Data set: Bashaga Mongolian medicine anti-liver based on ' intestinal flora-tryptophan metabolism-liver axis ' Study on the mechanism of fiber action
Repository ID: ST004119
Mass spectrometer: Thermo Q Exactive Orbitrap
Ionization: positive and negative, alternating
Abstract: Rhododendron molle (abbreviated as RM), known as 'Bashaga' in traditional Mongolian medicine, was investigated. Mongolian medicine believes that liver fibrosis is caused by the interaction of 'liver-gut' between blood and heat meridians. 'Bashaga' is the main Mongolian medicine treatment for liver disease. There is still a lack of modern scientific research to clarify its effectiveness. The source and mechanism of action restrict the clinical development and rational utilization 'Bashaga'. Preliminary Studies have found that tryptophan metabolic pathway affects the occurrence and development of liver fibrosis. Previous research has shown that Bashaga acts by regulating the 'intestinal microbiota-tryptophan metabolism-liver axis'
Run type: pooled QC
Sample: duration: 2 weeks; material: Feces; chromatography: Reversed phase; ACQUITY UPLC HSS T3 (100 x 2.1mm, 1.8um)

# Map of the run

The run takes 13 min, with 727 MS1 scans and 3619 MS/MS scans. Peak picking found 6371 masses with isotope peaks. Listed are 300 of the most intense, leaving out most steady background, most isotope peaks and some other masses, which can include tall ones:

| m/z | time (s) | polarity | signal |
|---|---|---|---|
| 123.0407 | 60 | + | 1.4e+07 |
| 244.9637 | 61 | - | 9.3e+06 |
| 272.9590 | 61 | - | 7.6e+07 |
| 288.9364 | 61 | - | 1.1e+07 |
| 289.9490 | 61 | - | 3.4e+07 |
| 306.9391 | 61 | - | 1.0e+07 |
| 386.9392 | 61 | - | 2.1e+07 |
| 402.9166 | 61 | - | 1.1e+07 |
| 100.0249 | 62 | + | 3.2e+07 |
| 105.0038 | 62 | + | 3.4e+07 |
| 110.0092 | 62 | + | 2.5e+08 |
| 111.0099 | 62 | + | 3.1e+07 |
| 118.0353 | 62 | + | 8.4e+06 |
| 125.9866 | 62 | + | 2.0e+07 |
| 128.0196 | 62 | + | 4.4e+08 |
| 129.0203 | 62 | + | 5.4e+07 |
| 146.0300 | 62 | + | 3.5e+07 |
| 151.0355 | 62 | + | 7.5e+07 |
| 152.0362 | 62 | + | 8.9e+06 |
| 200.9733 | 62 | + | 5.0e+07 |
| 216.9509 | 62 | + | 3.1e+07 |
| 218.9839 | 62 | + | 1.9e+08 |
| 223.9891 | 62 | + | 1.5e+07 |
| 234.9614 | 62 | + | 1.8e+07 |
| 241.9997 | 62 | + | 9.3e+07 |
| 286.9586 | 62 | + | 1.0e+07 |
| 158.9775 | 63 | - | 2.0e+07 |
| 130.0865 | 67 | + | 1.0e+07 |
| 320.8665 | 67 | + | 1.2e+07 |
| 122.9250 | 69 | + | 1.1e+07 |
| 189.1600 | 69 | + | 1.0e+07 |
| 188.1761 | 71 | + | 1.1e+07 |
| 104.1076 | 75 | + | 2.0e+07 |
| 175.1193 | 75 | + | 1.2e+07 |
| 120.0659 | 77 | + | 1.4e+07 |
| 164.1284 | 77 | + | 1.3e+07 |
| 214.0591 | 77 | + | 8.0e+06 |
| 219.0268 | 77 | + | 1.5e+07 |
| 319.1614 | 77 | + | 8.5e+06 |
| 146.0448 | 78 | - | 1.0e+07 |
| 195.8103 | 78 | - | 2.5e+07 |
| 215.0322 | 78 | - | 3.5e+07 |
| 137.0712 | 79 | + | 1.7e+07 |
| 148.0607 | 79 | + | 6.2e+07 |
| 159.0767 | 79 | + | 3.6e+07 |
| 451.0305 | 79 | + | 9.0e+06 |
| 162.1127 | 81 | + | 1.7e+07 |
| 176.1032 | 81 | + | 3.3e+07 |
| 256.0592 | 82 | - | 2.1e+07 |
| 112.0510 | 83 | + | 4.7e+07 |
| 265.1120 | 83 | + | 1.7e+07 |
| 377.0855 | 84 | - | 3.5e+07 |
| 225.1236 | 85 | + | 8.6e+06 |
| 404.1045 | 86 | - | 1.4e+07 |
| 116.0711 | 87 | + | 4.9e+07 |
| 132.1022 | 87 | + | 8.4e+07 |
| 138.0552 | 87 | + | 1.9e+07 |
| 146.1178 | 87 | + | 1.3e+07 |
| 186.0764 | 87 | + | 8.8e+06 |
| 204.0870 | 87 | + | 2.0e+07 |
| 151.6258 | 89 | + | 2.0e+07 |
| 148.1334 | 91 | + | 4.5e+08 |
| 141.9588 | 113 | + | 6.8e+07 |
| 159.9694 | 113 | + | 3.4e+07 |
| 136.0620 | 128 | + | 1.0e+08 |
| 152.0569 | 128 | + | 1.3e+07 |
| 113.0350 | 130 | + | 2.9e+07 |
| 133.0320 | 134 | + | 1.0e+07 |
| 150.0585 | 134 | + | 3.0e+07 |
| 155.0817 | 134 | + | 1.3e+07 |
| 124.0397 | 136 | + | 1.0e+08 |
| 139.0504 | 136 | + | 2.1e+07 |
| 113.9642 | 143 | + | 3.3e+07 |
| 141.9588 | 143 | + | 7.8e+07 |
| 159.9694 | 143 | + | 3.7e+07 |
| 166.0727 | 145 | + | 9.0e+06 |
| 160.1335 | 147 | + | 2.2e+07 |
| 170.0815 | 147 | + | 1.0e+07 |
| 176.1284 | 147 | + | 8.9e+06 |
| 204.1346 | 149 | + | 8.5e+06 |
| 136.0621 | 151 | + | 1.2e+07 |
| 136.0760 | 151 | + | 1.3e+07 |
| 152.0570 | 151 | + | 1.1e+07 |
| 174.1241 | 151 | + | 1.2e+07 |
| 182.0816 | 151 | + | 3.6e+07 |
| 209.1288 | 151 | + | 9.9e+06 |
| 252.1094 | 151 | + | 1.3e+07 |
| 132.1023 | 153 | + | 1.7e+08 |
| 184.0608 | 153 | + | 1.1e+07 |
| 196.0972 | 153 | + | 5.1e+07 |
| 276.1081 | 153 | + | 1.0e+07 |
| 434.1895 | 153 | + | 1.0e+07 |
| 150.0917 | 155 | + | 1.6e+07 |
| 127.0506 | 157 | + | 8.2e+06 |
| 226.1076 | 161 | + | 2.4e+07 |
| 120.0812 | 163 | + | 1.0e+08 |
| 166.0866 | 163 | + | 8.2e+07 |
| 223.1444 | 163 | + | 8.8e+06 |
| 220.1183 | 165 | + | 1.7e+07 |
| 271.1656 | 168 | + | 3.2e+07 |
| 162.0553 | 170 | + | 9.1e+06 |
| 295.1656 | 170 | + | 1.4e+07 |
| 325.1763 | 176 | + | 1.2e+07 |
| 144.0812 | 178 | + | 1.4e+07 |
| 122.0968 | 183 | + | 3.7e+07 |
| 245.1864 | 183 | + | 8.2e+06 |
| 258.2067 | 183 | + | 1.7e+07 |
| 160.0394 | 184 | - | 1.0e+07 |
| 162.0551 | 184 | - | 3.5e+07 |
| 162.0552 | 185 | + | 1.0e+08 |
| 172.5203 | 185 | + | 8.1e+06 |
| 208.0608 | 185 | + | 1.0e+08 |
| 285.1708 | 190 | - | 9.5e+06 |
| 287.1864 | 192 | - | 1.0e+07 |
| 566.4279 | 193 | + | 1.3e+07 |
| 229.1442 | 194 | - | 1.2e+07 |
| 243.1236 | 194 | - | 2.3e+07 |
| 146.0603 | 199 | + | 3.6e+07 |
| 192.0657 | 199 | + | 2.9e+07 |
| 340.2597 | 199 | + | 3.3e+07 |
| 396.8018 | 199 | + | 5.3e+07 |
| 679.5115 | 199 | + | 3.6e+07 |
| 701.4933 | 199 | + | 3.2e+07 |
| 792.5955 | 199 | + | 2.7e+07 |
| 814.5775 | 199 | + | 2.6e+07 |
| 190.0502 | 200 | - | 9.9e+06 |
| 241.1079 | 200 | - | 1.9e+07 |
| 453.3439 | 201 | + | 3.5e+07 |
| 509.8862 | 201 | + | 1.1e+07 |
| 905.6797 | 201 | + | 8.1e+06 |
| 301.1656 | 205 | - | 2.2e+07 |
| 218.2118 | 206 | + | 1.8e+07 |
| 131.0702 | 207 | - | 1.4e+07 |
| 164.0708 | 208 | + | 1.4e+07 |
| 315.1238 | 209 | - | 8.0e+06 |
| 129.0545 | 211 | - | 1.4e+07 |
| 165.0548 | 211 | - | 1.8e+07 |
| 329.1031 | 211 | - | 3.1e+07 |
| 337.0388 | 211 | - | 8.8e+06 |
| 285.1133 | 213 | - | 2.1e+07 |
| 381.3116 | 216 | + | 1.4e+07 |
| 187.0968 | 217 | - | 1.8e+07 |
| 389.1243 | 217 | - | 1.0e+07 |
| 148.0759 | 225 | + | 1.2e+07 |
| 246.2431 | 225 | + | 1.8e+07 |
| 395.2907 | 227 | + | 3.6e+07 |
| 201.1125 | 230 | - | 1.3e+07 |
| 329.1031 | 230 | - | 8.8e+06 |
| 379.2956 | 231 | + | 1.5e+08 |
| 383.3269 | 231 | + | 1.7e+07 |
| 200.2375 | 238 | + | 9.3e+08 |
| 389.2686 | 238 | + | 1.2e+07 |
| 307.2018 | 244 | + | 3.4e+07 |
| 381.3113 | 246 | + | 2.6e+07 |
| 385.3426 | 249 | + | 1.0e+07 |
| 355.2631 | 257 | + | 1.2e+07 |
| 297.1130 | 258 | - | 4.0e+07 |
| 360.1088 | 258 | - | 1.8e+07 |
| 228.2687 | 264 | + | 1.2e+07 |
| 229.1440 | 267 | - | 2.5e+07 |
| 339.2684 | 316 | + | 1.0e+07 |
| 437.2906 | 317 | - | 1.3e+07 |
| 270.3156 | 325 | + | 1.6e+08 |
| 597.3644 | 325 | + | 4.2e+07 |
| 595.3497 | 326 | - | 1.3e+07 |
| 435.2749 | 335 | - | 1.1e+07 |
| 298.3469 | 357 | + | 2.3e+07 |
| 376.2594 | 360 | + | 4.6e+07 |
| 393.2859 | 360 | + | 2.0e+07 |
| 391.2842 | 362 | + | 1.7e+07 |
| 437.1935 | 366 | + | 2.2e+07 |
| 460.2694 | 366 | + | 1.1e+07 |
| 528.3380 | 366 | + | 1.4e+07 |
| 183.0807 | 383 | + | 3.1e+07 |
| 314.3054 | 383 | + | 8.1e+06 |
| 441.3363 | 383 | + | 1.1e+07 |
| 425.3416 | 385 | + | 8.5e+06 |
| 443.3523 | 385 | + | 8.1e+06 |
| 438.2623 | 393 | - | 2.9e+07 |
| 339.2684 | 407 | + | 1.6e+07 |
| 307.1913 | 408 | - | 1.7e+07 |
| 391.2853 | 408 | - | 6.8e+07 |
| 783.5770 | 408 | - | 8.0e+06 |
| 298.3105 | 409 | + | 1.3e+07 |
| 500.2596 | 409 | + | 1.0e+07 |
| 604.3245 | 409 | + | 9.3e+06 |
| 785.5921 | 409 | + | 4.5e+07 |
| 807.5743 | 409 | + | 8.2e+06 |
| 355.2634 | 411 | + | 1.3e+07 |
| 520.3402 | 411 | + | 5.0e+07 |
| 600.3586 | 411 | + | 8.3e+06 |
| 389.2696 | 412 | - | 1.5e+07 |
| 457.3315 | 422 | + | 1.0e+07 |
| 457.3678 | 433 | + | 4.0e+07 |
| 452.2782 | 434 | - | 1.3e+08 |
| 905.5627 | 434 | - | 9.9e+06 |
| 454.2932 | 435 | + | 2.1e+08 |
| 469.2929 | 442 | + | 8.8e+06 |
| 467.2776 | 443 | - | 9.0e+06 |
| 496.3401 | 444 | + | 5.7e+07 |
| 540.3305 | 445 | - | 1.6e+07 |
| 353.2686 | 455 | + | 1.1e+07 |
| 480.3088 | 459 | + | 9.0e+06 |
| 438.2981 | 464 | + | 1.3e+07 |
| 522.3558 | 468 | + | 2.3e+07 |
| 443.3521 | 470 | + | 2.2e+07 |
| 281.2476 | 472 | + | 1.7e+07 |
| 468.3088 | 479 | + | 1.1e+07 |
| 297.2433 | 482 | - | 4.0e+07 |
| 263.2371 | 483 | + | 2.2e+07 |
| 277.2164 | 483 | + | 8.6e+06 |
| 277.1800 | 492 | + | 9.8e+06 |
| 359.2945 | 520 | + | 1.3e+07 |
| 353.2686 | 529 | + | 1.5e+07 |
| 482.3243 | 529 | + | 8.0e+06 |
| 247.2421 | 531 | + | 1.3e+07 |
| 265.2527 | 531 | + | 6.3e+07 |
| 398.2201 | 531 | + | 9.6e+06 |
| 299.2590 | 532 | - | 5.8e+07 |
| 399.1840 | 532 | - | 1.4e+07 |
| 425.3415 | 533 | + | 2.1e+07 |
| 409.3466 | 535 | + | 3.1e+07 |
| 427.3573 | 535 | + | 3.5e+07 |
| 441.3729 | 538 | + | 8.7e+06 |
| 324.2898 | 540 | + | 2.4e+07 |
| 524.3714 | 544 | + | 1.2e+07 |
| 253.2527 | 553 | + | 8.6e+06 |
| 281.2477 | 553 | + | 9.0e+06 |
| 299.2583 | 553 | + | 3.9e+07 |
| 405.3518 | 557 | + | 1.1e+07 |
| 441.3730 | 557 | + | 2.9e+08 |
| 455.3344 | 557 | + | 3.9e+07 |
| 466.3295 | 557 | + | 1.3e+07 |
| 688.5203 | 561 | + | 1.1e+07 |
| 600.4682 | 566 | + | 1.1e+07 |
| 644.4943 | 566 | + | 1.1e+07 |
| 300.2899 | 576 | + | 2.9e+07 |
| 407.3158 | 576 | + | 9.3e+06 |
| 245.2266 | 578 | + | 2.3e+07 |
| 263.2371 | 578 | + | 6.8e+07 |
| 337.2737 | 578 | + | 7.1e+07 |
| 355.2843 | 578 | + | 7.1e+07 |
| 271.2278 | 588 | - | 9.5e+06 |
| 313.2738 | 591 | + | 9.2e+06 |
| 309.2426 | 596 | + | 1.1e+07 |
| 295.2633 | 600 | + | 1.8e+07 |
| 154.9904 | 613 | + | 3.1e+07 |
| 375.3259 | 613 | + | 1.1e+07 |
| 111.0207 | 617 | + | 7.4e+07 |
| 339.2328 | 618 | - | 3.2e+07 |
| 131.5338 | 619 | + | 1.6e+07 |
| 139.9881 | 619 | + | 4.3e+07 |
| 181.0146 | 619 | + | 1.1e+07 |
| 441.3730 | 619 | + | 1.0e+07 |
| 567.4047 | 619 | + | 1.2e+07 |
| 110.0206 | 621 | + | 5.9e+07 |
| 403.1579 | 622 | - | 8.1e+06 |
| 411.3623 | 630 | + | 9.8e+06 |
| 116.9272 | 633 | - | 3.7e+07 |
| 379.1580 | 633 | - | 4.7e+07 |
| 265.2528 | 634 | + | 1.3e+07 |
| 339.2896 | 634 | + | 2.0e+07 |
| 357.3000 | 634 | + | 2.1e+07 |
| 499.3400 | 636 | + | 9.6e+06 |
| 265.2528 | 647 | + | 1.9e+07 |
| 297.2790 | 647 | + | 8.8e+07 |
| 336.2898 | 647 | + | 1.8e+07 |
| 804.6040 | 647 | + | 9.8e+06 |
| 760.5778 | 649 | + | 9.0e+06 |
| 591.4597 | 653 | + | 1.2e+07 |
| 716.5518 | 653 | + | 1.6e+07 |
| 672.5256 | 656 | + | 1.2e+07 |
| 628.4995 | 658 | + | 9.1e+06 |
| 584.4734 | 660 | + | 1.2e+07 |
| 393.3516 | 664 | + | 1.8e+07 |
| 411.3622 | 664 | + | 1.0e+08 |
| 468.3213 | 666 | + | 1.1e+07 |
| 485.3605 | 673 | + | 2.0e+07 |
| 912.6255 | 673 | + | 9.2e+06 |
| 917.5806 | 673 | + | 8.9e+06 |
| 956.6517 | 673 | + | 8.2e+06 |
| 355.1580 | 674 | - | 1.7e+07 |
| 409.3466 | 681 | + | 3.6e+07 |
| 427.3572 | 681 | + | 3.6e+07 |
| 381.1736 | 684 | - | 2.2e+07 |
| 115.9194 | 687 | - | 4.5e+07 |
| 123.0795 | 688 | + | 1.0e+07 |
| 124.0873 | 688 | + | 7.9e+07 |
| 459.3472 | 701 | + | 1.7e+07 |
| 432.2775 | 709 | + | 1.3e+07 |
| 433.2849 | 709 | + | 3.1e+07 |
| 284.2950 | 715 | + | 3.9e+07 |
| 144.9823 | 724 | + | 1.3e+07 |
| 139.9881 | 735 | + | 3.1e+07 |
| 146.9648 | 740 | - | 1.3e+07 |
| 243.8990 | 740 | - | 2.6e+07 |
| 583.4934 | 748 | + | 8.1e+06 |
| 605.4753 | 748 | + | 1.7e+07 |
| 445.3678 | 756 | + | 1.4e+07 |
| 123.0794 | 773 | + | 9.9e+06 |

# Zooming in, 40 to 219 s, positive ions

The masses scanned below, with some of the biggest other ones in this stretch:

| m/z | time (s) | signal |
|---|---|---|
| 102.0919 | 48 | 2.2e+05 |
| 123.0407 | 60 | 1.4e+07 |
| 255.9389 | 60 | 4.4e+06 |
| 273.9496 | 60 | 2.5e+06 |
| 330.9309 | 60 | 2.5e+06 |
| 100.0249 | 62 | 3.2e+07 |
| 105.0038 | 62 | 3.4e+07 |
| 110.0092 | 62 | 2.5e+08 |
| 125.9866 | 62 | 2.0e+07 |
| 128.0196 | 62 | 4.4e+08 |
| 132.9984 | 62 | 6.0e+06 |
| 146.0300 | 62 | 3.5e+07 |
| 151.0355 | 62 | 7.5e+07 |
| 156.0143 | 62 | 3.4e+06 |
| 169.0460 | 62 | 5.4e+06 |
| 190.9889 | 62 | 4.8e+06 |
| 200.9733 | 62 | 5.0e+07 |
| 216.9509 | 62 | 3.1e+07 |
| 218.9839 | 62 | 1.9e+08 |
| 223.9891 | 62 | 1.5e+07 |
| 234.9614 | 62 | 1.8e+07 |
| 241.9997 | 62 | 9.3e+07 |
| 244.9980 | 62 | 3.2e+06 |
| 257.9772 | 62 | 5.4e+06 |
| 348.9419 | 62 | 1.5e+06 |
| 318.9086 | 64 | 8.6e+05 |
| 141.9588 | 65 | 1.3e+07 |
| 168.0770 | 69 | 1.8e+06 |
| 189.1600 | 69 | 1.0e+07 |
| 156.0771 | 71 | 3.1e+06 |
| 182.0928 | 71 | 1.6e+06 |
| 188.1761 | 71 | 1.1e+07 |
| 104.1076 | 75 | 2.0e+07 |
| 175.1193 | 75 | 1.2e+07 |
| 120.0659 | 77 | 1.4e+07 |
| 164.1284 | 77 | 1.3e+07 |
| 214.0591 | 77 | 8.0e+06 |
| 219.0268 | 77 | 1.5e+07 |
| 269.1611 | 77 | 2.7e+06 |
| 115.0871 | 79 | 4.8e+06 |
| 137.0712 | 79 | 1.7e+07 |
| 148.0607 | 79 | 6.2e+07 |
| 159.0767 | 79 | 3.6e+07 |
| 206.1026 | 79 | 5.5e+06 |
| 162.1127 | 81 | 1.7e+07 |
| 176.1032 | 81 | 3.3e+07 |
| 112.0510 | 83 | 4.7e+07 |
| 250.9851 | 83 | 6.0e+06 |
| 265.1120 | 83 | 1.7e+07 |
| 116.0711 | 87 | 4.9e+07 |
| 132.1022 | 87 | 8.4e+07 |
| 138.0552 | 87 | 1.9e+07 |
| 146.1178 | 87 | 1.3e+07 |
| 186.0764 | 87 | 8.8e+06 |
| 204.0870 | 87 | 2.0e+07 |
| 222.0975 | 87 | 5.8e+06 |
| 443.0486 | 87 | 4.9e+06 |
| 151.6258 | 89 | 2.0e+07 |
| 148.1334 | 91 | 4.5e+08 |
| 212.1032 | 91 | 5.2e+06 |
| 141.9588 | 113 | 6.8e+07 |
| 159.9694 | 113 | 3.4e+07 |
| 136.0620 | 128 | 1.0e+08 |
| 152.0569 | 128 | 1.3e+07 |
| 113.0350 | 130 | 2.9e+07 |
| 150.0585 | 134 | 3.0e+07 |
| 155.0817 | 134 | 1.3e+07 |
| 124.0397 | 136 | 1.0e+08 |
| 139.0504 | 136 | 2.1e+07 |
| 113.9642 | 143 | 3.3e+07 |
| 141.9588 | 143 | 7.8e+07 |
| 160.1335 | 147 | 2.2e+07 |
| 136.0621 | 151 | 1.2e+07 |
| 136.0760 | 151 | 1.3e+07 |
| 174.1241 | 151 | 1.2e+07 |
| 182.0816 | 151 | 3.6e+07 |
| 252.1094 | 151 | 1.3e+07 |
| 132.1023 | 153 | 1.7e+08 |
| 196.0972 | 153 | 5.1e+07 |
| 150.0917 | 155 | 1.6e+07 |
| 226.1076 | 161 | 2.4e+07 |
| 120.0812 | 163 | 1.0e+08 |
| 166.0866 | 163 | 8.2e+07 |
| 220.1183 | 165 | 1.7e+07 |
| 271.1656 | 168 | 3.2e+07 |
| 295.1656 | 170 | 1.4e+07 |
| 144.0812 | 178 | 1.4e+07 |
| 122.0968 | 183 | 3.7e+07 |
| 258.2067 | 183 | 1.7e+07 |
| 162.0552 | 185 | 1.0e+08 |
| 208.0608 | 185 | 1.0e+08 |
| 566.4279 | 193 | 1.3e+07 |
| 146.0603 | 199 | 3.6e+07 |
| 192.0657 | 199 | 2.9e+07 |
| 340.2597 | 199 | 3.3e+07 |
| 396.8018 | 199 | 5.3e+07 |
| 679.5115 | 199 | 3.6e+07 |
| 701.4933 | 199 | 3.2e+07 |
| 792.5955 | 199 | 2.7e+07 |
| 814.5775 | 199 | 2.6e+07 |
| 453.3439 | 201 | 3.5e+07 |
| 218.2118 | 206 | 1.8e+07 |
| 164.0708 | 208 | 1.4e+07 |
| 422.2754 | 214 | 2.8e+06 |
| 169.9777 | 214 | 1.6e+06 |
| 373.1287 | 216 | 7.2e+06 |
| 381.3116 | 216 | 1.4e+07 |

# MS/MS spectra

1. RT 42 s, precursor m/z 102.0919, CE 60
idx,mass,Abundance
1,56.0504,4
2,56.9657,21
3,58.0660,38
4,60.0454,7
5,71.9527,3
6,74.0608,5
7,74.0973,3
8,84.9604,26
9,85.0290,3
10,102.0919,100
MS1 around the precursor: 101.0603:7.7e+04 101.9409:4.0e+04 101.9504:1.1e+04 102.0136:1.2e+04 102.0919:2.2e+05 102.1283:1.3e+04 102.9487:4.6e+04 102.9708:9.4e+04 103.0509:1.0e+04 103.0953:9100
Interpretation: The ion is C5H12NO+. Estimated probability 0.91.

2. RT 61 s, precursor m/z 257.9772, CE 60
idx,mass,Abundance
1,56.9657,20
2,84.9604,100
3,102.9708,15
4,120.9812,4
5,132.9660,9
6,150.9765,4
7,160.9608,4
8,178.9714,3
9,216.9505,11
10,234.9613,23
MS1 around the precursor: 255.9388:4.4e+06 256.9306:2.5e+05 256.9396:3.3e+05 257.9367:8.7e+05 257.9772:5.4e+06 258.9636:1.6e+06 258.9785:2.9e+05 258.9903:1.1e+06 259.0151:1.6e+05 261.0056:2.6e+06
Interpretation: Likely inorganic or metal-containing ion. Estimated probability 0.80.

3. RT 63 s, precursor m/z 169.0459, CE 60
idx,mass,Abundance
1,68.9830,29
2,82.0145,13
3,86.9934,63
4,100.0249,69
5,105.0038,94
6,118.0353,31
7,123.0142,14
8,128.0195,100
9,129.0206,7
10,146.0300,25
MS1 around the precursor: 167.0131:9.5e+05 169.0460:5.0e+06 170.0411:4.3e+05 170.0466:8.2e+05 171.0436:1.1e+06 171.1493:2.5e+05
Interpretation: Likely magnesium adduct ion: MgC5H9N2O3+. Estimated probability 0.85.

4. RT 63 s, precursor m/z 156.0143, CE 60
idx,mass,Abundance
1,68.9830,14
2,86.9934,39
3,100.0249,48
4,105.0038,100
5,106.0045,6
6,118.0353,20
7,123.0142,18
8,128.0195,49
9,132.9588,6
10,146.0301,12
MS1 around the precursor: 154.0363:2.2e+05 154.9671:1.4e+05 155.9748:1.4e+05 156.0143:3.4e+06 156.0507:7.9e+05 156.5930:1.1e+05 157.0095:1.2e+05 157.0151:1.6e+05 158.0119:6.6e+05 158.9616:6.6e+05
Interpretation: Likely magnesium adduct ion: MgC4H6NO4+. Estimated probability 0.90.

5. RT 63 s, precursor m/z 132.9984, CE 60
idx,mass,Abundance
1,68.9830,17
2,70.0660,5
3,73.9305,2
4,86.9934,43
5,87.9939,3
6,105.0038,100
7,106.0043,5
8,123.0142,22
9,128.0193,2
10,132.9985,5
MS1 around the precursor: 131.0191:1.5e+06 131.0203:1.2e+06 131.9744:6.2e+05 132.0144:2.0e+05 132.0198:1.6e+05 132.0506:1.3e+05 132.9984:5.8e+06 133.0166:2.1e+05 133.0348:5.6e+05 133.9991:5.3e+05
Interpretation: Likely magnesium adduct ion: MgC2H5O5+. Estimated probability 0.75.

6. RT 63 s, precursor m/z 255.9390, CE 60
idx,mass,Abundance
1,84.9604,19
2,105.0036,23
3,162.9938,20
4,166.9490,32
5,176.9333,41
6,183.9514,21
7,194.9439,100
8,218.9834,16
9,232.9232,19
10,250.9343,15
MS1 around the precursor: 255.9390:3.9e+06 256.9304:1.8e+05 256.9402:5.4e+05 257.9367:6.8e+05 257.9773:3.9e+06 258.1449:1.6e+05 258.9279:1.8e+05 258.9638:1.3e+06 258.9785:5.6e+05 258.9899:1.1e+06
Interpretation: Likely inorganic or metal-containing ion. Estimated probability 0.80.

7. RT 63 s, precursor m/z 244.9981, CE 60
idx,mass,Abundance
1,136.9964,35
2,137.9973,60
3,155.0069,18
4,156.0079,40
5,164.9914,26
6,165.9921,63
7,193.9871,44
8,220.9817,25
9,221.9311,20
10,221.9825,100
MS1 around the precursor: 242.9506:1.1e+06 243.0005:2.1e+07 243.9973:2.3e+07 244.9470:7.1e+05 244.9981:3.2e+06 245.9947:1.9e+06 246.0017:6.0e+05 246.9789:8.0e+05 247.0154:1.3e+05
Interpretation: Likely inorganic or metal-containing ion. A better scan would help confirm this. Estimated probability 0.78.

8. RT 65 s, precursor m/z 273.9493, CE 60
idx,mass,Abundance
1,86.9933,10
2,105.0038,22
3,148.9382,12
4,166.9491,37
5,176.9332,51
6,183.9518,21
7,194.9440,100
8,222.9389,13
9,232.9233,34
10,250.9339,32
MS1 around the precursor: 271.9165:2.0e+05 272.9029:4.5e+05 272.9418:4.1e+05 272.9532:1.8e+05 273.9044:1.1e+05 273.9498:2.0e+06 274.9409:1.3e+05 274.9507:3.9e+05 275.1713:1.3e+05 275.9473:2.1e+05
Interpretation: Likely inorganic or metal-containing ion. Estimated probability 0.80.

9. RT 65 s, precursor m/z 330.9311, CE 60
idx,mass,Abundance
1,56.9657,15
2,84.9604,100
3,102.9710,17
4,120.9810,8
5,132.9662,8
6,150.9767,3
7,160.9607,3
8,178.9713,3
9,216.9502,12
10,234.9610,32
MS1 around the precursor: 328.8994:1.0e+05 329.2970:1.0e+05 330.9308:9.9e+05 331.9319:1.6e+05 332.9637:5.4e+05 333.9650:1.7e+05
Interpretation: Likely inorganic or metal-containing ion. Estimated probability 0.80.

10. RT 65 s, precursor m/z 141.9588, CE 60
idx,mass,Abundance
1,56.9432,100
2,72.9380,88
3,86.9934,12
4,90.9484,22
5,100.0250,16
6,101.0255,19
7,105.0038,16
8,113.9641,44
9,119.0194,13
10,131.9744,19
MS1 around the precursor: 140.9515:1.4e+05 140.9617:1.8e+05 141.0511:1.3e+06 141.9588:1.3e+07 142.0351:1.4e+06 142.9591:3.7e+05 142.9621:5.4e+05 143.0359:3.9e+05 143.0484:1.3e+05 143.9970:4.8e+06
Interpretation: Likely inorganic or metal-containing ion. Estimated probability 0.80.

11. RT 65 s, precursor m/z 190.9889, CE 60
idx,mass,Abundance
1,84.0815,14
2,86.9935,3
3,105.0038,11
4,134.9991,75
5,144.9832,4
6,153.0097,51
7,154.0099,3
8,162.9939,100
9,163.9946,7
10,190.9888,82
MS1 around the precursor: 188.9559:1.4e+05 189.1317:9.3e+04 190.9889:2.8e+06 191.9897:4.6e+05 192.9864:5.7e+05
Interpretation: Neutral losses: CO to 162.9939. No confident formula. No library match.

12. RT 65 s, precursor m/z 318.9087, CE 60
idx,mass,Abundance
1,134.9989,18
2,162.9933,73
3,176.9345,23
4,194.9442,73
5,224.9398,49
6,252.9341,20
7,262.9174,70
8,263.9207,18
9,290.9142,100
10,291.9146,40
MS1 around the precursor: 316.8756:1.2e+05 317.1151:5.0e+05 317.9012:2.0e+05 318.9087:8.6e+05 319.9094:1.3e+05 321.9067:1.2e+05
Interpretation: Likely inorganic or metal-containing ion. Estimated probability 0.80.

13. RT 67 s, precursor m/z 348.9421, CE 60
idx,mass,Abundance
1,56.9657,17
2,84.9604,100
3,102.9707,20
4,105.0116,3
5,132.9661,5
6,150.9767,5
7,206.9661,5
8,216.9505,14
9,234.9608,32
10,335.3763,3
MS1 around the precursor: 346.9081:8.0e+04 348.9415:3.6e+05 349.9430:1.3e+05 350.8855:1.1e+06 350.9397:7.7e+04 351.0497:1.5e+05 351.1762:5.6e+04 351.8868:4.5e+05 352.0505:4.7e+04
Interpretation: Likely inorganic or metal-containing ion. Estimated probability 0.80.

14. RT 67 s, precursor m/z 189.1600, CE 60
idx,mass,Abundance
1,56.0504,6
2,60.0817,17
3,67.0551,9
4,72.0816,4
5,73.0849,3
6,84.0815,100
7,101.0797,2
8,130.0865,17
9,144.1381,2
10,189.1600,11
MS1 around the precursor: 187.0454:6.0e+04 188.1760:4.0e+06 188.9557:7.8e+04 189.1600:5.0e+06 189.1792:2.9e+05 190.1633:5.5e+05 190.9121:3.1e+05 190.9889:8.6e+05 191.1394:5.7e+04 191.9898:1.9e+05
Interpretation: Neutral losses: C3H9N (trimethylamine) to 130.0865. Characteristic ions: 60.0817 protonated trimethylamine. C9H20N2O2, seen as [M+H]+. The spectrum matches Nepsilon,nepsilon,nepsilon-trimethyllysine, C(CCC[N+](C)(C)C)C(N)C(=O)[O-] (MSI level 2). Belongs to Organic acids and derivatives > Carboxylic acids and derivatives.

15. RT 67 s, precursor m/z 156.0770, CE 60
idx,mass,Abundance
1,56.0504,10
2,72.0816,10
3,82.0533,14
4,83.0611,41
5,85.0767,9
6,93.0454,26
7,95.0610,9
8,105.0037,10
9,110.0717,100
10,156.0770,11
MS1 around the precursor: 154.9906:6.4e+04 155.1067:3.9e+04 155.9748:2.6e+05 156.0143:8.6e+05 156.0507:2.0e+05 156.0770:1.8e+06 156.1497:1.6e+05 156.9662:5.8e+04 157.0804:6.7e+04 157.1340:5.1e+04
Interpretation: [M+H]+, C6H9N3O2, NC(Cc1c[nH]cn1)C(=O)O, histidine [level 2]. Compound class: Organic acids and derivatives / Carboxylic acids and derivatives.

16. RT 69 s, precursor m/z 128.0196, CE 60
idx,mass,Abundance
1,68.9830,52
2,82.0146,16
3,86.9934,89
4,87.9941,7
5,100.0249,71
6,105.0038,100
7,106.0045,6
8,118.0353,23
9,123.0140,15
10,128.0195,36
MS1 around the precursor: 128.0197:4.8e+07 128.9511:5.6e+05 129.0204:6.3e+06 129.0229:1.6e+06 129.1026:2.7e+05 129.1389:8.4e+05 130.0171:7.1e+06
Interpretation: Likely magnesium adduct ion: MgC3H6NO3+. Estimated probability 0.73.

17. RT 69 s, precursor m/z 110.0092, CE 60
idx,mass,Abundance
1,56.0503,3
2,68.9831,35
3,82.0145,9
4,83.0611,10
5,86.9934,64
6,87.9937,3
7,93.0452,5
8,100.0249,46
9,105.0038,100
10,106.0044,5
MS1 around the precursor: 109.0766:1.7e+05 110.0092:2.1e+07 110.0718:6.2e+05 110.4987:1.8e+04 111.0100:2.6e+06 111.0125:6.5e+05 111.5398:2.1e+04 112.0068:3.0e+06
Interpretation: Likely magnesium adduct ion: MgC3H4NO2+. Estimated probability 0.96.

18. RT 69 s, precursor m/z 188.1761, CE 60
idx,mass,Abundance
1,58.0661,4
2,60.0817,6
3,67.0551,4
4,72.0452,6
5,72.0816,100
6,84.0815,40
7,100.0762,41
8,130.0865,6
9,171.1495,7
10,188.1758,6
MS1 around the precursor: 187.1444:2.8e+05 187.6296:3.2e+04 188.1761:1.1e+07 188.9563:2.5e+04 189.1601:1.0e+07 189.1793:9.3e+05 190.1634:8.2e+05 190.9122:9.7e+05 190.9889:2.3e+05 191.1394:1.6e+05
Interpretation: Assigned ions: 171.1495 C9H19N2O+, 100.0762 C5H10NO+, 84.0815 C5H10N+, 72.0816 C4H10N+, 72.0452 C3H6NO+, 58.0661 C3H8N+. Formula C9H21N3O, ion [M+H]+. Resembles N1-Acetylspermidine (CC(=O)NCCCNCCCCN) but not peak for peak; possibly an isomer. Compound class: Organic acids and derivatives > Carboximidic acids and derivatives.

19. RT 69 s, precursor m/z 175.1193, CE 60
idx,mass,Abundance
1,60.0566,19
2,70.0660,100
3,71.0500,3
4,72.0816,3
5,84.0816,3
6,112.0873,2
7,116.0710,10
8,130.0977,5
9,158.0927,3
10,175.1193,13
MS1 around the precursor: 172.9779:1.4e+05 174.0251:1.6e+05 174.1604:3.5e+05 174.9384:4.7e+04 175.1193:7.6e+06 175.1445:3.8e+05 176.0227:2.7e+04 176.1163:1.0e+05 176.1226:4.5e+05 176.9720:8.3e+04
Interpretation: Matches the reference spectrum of Arginine. Formula C6H14N4O2, ion [M+H]+, structure N=C(N)NCCCC(N)C(=O)O. Class: Organic acids and derivatives / Carboxylic acids and derivatives.

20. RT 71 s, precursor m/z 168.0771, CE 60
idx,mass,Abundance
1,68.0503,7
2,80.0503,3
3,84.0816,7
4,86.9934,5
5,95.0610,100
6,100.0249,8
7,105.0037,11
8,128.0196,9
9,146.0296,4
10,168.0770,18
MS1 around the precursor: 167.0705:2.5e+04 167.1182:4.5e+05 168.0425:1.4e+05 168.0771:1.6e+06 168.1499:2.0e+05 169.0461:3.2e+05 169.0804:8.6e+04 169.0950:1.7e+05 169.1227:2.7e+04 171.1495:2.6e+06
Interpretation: Likely Spinacine, O=C(O)C1Cc2[nH]cnc2CN1 (C7H9N3O2, [M+H]+). Estimated probability 0.83. Class: Carboxylic acids and derivatives.
Candidates for C7H9N3O2 [M+H]+, with the chance of each:
  0.83 Spinacine, O=C(O)C1Cc2[nH]cnc2CN1
  0.03 1,2,3,5-tetrahydropyrazolo[1,5-a]pyrazine-2-carboxylic acid, O=C(O)C1CC2=CNC=CN2N1
  0.14 not listed

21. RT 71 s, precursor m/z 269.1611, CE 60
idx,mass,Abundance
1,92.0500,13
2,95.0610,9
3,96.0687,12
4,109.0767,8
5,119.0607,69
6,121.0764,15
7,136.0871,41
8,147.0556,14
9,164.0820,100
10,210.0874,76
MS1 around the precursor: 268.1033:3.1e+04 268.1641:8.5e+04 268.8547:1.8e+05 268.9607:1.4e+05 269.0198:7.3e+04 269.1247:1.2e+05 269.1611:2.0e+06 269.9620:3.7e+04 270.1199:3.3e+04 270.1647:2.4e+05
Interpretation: Neutral losses: C3H9N to 210.0874. Tentative composition C12H21N4O3+. Estimated probability 0.62.

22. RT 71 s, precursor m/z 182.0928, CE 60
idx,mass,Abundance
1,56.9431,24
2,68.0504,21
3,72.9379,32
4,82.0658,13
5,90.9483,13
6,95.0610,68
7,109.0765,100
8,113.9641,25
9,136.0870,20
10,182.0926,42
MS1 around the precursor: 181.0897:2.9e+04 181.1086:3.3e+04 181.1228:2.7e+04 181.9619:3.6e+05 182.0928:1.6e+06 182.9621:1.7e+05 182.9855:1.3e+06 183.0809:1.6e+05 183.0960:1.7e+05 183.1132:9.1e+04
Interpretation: Neutral losses: CH2O2 to 136.0870. C8H12N3O2+; most likely C8H11N3O2 as [M+H]+. No structure assigned. Estimated probability 0.89. Class: Carboxylic acids and derivatives.
Candidates for C8H11N3O2 [M+H]+, with the chance of each:
  0.13 CC1NC(C(=O)O)Cc2[nH]cnc21
  0.04 Cn1cnc2c1CC(C(=O)O)NC2
  0.83 not listed

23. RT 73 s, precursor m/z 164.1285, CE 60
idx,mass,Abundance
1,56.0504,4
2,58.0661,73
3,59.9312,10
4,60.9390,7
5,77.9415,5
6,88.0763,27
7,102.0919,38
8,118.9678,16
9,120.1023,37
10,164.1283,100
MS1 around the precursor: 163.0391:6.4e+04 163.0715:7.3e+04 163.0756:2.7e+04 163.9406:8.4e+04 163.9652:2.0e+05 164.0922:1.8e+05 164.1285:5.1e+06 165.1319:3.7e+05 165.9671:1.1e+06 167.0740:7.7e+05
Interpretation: [M]+ of C7H18NO3; best candidate, uncertain: tris(2-hydroxyethyl)-methylazanium, C[N+](CCO)(CCO)CCO. Estimated probability 0.68.
Candidates for C7H18NO3 [M]+, with the chance of each:
  0.68 tris(2-hydroxyethyl)-methylazanium, C[N+](CCO)(CCO)CCO
  0.32 not listed

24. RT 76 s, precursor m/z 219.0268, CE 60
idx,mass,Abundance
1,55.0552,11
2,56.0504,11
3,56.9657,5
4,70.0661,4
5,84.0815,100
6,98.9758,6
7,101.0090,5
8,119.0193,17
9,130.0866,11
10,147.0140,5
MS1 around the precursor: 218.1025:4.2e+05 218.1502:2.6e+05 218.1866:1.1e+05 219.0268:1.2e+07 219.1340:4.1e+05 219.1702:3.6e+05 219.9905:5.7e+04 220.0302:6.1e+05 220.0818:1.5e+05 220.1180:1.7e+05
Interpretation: No confident formula. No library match.

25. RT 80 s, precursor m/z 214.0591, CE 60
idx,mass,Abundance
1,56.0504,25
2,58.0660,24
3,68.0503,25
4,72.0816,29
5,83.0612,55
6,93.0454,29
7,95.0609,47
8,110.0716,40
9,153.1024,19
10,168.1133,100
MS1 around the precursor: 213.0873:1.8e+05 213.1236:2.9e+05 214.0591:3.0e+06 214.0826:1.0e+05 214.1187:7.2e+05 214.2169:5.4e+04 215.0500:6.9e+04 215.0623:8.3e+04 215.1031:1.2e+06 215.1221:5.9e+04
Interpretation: Assigned product ions: 110.0716 C5H8N3+, 95.0609 C5H7N2+, 83.0612 C4H7N2+. Tentative composition C6H13KN3O3+. Estimated probability 0.71.
Candidates for C6H13N3O3 [M+K]+, with the chance of each:
  0.43 Citrulline, NC(=O)NCCCC(N)C(=O)O
  0.57 not listed

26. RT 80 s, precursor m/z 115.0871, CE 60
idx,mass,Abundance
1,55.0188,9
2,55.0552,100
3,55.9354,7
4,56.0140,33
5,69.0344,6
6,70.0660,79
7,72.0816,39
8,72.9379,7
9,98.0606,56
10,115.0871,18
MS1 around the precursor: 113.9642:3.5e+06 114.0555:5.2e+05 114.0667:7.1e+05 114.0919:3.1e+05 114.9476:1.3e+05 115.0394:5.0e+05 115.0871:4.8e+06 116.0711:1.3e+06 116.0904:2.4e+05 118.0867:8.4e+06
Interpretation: Neutral losses: NH3 to 98.0606, HNCO to 72.0816, CH3NO to 70.0660, C3H9N to 56.0140. Assigned ions: 70.0660 C4H8N+, 55.0552 C4H7+. [M+H]+ of C5H10N2O; best candidate, uncertain: 1,3-diazepan-2-one, O=C1NCCCCN1. Estimated probability 0.50.
Candidates for C5H10N2O [M+H]+, with the chance of each:
  0.50 1,3-diazepan-2-one, O=C1NCCCCN1
  0.09 pyrrolidine-1-carboxamide, NC(=O)N1CCCC1
  0.05 4-isocyanatobutan-1-amine, NCCCCN=C=O
  0.36 not listed

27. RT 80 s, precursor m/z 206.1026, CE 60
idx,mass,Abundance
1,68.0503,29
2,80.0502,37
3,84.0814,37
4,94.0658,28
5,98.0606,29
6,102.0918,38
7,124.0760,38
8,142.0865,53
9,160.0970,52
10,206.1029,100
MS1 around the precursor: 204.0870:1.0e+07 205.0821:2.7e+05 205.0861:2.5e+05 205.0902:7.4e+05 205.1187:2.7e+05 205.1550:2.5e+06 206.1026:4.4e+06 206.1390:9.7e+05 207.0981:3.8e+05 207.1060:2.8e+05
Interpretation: Neutral losses: CH2O2 to 160.0970, CH2O2 + H2O to 142.0865. Peaks explained: 160.0970 C7H14NO3+, 142.0865 C7H12NO2+, 124.0760 C7H10NO+, 102.0918 C5H12NO+, 84.0814 C5H10N+, 80.0502 C5H6N+. C8H16NO5+; most likely C8H15NO5 as [M+H]+. No structure assigned. Estimated probability 0.87.

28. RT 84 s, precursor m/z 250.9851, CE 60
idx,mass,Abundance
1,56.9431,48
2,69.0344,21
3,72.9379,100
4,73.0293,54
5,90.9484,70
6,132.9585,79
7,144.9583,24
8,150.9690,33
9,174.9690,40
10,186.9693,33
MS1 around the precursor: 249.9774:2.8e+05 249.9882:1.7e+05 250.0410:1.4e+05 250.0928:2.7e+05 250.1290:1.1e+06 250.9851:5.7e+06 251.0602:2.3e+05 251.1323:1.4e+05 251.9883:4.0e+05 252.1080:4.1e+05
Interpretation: Likely inorganic or metal-containing ion. Estimated probability 0.80.

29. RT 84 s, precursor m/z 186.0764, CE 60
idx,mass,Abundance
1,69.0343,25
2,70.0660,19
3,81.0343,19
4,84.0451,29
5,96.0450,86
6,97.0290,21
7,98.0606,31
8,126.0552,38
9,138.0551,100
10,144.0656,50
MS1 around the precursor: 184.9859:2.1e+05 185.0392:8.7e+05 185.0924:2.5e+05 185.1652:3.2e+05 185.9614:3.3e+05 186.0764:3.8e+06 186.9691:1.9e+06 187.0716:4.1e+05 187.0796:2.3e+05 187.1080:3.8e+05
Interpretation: Neutral losses: C2H2O to 144.0656, C2H4O2 to 126.0552. C8H12NO4+; most likely C8H15NO6 as [M+H-2H2O]+. No structure assigned. Estimated probability 0.74.
Candidates, with the chance of each:
  0.27 N-acetylglucosamine, CC(=O)NC1C(O)OC(CO)C(O)C1O as [M+H-2H2O]+
  0.17 CC(=O)NC1C2OCC(O2)C(O)C1O as [M+H-H2O]+
  0.13 N-Acetyl-D-Mannosamine, CC(=O)NC(C=O)C(O)C(O)C(O)CO as [M+H-2H2O]+
  0.04 CC(=O)NC1=CC(O)C(CO)OC1O as [M+H-H2O]+
  0.39 not listed

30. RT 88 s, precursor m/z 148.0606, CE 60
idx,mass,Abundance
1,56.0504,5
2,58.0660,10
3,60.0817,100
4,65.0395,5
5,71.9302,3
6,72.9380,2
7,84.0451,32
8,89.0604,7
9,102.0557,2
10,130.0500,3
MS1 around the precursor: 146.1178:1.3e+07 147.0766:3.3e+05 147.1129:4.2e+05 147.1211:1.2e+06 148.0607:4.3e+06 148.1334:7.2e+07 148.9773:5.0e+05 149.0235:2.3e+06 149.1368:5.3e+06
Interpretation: Neutral losses: CH2O2 + H2O to 84.0451. Likely glutamic acid, NC(CCC(=O)O)C(=O)O (C5H9NO4, [M+H]+). Estimated probability 0.88. Class: Carboxylic acids and derivatives. The spectrum may be mixed.
Candidates for C5H9NO4 [M+H]+, with the chance of each:
  0.88 glutamic acid, NC(CCC(=O)O)C(=O)O
  0.12 not listed

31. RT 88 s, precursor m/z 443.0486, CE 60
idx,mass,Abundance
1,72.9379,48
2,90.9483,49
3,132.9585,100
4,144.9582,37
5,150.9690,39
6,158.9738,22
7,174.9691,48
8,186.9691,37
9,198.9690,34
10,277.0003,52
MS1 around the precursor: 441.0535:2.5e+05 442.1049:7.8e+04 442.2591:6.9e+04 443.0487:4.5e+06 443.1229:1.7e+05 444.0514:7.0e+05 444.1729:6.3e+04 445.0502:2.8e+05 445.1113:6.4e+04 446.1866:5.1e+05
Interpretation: Likely inorganic or metal-containing ion. Estimated probability 0.80.

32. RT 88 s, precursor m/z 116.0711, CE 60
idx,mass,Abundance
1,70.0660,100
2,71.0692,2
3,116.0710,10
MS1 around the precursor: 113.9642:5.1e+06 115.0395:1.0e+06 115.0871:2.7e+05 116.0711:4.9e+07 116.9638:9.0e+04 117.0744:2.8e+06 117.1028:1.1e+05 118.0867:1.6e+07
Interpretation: Neutral losses: CH2O2 to 70.0660. [M+H]+ of C5H9NO2; probably Proline, O=C(O)C1CCCN1 or a near isomer. Estimated probability 0.85. Class: Carboxylic acids and derivatives.
Candidates for C5H9NO2 [M+H]+, with the chance of each:
  0.46 Proline, O=C(O)C1CCCN1
  0.54 not listed

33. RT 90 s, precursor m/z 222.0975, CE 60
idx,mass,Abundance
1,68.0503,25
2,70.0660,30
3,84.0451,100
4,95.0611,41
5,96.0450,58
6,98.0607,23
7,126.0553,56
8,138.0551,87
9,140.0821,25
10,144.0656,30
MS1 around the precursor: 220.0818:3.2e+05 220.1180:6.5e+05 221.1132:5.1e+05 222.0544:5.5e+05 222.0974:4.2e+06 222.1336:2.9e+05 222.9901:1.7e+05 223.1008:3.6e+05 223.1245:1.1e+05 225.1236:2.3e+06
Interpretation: Comes out with scan 29, and the two masses fit one molecule, C8H15NO6, as [M+H-2H2O]+ there and [M+H]+ here. [M+H]+ of C8H15NO6; a weak lead is N-acetylglucosamine, CC(=O)NC1C(O)OC(CO)C(O)C1O or something close to it. Estimated probability 0.58. Class: Organooxygen compounds.
Candidates for C8H15NO6 [M+H]+, with the chance of each:
  0.19 N-acetylglucosamine, CC(=O)NC1C(O)OC(CO)C(O)C1O
  0.81 not listed

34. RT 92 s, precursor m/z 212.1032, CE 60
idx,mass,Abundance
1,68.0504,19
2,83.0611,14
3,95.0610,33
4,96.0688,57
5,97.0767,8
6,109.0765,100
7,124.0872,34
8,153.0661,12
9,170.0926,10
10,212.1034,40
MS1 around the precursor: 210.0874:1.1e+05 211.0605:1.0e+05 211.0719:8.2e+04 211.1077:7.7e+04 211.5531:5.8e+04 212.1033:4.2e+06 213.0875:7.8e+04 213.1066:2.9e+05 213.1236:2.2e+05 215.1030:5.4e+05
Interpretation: Neutral losses: C5H7NO3 to 83.0611. Likely N-Acetyl-3-methylhistidine, CC(=O)NC(Cc1cncn1C)C(=O)O (C9H13N3O3, [M+H]+). Estimated probability 0.78. Class: Carboxylic acids and derivatives.
Candidates for C9H13N3O3 [M+H]+, with the chance of each:
  0.78 N-Acetyl-3-methylhistidine, CC(=O)NC(Cc1cncn1C)C(=O)O
  0.03 N-Acetyl-1-methyl-histidine, CC(=O)NC(Cc1cn(C)cn1)C(=O)O
  0.19 not listed

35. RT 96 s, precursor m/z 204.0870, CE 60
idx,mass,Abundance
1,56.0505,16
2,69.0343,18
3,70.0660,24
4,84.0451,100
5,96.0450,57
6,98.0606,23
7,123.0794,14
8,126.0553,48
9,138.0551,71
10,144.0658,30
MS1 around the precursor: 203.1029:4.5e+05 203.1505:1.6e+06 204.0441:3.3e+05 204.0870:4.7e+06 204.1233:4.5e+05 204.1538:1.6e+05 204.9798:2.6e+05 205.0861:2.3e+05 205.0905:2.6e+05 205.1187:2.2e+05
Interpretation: Comes out with scan 33, and together they fit one molecule, C8H15NO6, as [M+H]+ there and [M+H-H2O]+ here. Peaks explained: 144.0658 C6H10NO3+, 138.0551 C7H8NO2+, 126.0553 C6H8NO2+, 96.0450 C5H6NO+, 84.0451 C4H6NO+, 70.0660 C4H8N+. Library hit: N-acetylglucosamine; C8H15NO6; [M+H-H2O]+; CC(=O)NC1C(O)OC(CO)C(O)C1O. Could also be N-Acetyl-D-Mannosamine (CC(=O)NC(C=O)C(O)C(O)C(O)CO). Class: Organic oxygen compounds > Organooxygen compounds.

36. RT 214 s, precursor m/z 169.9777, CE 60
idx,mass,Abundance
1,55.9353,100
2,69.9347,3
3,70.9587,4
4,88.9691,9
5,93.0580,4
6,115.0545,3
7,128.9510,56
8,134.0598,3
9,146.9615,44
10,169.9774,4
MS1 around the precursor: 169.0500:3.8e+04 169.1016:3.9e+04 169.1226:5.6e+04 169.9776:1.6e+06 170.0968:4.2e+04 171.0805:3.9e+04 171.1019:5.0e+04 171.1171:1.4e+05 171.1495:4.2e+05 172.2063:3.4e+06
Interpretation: Likely inorganic or metal-containing ion. Estimated probability 0.80.

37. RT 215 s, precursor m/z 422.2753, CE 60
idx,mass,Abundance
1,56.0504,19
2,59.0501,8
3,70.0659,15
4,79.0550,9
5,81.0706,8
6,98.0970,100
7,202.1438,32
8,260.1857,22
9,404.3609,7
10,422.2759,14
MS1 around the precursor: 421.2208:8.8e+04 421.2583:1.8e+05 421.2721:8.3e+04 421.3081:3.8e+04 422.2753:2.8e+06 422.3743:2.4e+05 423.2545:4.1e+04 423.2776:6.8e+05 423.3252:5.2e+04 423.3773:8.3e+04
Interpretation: Fragments with one fitting formula: 98.0970 C6H12N+, 81.0706 C6H9+, 79.0550 C6H7+, 70.0659 C4H8N+. No confident formula. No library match.

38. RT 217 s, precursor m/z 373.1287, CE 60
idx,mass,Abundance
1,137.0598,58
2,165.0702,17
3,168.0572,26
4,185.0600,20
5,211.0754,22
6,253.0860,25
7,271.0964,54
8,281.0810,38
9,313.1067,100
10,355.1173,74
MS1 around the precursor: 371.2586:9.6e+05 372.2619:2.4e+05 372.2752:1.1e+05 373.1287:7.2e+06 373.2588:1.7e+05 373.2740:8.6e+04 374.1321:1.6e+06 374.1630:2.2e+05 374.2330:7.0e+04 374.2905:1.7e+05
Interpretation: Fragment formulas: 185.0600 C12H9O2+, 137.0598 C8H9O2+. The ion is C20H21O7+.

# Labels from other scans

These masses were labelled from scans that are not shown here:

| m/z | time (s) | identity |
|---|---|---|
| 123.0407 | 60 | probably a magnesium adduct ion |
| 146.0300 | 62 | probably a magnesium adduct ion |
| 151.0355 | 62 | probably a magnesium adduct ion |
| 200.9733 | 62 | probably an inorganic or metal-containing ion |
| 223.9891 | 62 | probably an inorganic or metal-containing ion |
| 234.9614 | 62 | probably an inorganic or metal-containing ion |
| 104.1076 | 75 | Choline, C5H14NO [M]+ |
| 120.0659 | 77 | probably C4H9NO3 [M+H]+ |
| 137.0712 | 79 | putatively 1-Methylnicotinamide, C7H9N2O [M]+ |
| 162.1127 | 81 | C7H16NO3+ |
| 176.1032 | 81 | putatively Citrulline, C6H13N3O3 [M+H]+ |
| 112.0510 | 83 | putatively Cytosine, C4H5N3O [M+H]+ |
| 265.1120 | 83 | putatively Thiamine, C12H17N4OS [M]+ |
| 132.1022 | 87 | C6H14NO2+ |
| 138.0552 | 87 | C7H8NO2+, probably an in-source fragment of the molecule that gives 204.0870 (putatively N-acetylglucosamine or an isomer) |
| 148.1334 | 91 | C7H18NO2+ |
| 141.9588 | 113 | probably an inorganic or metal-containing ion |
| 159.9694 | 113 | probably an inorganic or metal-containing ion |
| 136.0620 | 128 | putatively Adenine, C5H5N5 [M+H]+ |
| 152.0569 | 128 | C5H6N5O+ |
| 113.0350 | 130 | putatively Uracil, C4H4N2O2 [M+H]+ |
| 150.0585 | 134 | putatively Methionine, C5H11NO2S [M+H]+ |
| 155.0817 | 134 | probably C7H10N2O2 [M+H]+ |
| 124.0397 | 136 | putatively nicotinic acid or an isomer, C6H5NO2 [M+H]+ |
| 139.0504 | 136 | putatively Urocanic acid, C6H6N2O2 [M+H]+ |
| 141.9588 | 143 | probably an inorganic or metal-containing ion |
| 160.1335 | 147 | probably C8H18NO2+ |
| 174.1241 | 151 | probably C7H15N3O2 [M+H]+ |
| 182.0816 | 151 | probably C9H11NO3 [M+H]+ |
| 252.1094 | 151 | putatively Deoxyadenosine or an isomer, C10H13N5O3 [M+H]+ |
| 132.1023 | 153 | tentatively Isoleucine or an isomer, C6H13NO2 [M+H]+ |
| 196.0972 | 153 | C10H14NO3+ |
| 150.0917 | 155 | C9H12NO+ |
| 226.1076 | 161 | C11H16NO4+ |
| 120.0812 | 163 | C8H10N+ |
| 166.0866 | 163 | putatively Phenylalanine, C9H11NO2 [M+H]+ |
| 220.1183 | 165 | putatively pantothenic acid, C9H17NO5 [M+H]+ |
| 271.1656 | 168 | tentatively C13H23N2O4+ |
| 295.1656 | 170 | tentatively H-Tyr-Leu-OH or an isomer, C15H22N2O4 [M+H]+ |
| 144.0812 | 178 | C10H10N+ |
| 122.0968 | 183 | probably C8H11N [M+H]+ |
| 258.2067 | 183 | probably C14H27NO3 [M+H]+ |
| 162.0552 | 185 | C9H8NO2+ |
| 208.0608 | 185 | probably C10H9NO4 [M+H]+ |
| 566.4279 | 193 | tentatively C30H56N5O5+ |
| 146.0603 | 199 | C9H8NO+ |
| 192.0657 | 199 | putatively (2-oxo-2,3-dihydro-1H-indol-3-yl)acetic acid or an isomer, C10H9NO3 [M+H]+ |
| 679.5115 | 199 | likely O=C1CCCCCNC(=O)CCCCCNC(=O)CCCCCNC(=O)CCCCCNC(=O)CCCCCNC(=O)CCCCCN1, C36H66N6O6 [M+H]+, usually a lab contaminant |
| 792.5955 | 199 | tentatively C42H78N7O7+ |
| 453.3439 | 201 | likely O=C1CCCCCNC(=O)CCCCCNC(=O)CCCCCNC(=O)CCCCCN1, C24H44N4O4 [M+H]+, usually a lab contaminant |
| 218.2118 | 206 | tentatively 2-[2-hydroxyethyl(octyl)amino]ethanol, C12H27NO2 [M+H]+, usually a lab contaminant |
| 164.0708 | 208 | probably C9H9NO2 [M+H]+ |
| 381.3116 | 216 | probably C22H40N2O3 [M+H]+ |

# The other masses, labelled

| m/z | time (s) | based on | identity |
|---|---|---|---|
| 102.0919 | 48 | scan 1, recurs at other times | C5H12NO+ (perhaps background, or a peak's tail) |
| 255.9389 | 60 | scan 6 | probably an inorganic or metal-containing ion |
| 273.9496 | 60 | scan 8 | probably an inorganic or metal-containing ion |
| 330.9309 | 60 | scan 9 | probably an inorganic or metal-containing ion |
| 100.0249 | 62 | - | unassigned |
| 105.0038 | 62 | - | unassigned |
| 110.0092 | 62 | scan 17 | probably a magnesium adduct ion |
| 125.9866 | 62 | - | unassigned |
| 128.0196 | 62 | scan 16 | probably a magnesium adduct ion |
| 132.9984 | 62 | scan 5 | probably a magnesium adduct ion |
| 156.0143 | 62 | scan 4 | probably a magnesium adduct ion |
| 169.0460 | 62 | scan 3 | probably a magnesium adduct ion |
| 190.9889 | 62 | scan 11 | unassigned |
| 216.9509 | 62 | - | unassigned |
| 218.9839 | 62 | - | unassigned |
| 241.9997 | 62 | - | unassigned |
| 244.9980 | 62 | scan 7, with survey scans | probably an isotope peak of 241.9997 |
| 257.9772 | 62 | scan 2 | probably an inorganic or metal-containing ion |
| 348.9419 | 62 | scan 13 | probably an inorganic or metal-containing ion |
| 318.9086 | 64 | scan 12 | probably an inorganic or metal-containing ion |
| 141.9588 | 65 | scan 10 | probably an inorganic or metal-containing ion |
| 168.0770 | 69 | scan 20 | likely Spinacine, C7H9N3O2 [M+H]+ |
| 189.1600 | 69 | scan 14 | putatively Nepsilon,nepsilon,nepsilon-trimethyllysine, C9H20N2O2 [M+H]+ |
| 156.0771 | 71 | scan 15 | putatively histidine, C6H9N3O2 [M+H]+ |
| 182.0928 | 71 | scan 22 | probably C8H11N3O2 [M+H]+ |
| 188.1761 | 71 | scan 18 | tentatively N1-Acetylspermidine or an isomer, C9H21N3O [M+H]+ |
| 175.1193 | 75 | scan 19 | putatively Arginine, C6H14N4O2 [M+H]+ |
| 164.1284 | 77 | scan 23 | tentatively tris(2-hydroxyethyl)-methylazanium, C7H18NO3 [M]+, usually a lab contaminant |
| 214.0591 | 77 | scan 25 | tentatively C6H13KN3O3+ |
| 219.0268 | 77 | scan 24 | unassigned |
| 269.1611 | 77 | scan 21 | tentatively C12H21N4O3+ |
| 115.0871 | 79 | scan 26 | tentatively 1,3-diazepan-2-one, C5H10N2O [M+H]+ |
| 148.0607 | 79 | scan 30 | likely glutamic acid, C5H9NO4 [M+H]+ (the spectrum may be mixed) |
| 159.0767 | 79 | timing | probably [M+H-NH3]+ of the molecule that gives 176.1032 (putatively Citrulline) |
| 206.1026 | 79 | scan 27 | probably C8H15NO5 [M+H]+ |
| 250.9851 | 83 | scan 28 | probably an inorganic or metal-containing ion |
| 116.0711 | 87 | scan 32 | likely Proline or an isomer, C5H9NO2 [M+H]+ |
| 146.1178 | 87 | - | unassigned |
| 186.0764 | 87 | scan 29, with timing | probably [M+H-2H2O]+ of the molecule that gives 204.0870 (putatively N-acetylglucosamine or an isomer) |
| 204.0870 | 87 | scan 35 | putatively N-acetylglucosamine or an isomer, C8H15NO6 [M+H-H2O]+ |
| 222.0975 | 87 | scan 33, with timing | probably [M+H]+ of the molecule that gives 204.0870 (putatively N-acetylglucosamine or an isomer) |
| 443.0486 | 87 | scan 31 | probably an inorganic or metal-containing ion |
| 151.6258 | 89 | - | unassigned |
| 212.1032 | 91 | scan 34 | likely N-Acetyl-3-methylhistidine, C9H13N3O3 [M+H]+ |
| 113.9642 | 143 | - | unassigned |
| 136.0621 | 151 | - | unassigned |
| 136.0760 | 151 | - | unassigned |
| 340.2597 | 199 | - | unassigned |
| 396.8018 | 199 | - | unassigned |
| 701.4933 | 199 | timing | probably [M+Na]+ of the molecule that gives 679.5115 (C36H66N6O6), usually a lab contaminant |
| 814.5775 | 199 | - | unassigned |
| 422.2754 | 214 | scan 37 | unassigned |
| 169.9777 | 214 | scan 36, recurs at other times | probably an inorganic or metal-containing ion (perhaps background, or a peak's tail) |
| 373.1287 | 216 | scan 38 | probably C20H21O7+ |

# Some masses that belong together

- At 81 s, 2 masses probably come from one molecule, putatively Citrulline (C6H13N3O3): 176.1032 [M+H]+ and 159.0767 [M+H-NH3]+.
- At 87 s, 4 masses probably come from one molecule, putatively N-acetylglucosamine or an isomer (C8H15NO6): 204.0870 [M+H-H2O]+, 222.0975 [M+H]+, 186.0764 [M+H-2H2O]+ and 138.0552 fragment.
- At 199 s, 2 masses probably come from one molecule, likely O=C1CCCCCNC(=O)CCCCCNC(=O)CCCCCNC(=O)CCCCCNC(=O)CCCCCNC(=O)CCCCCN1 (C36H66N6O6), usually a lab contaminant: 679.5115 [M+H]+ and 701.4933 [M+Na]+.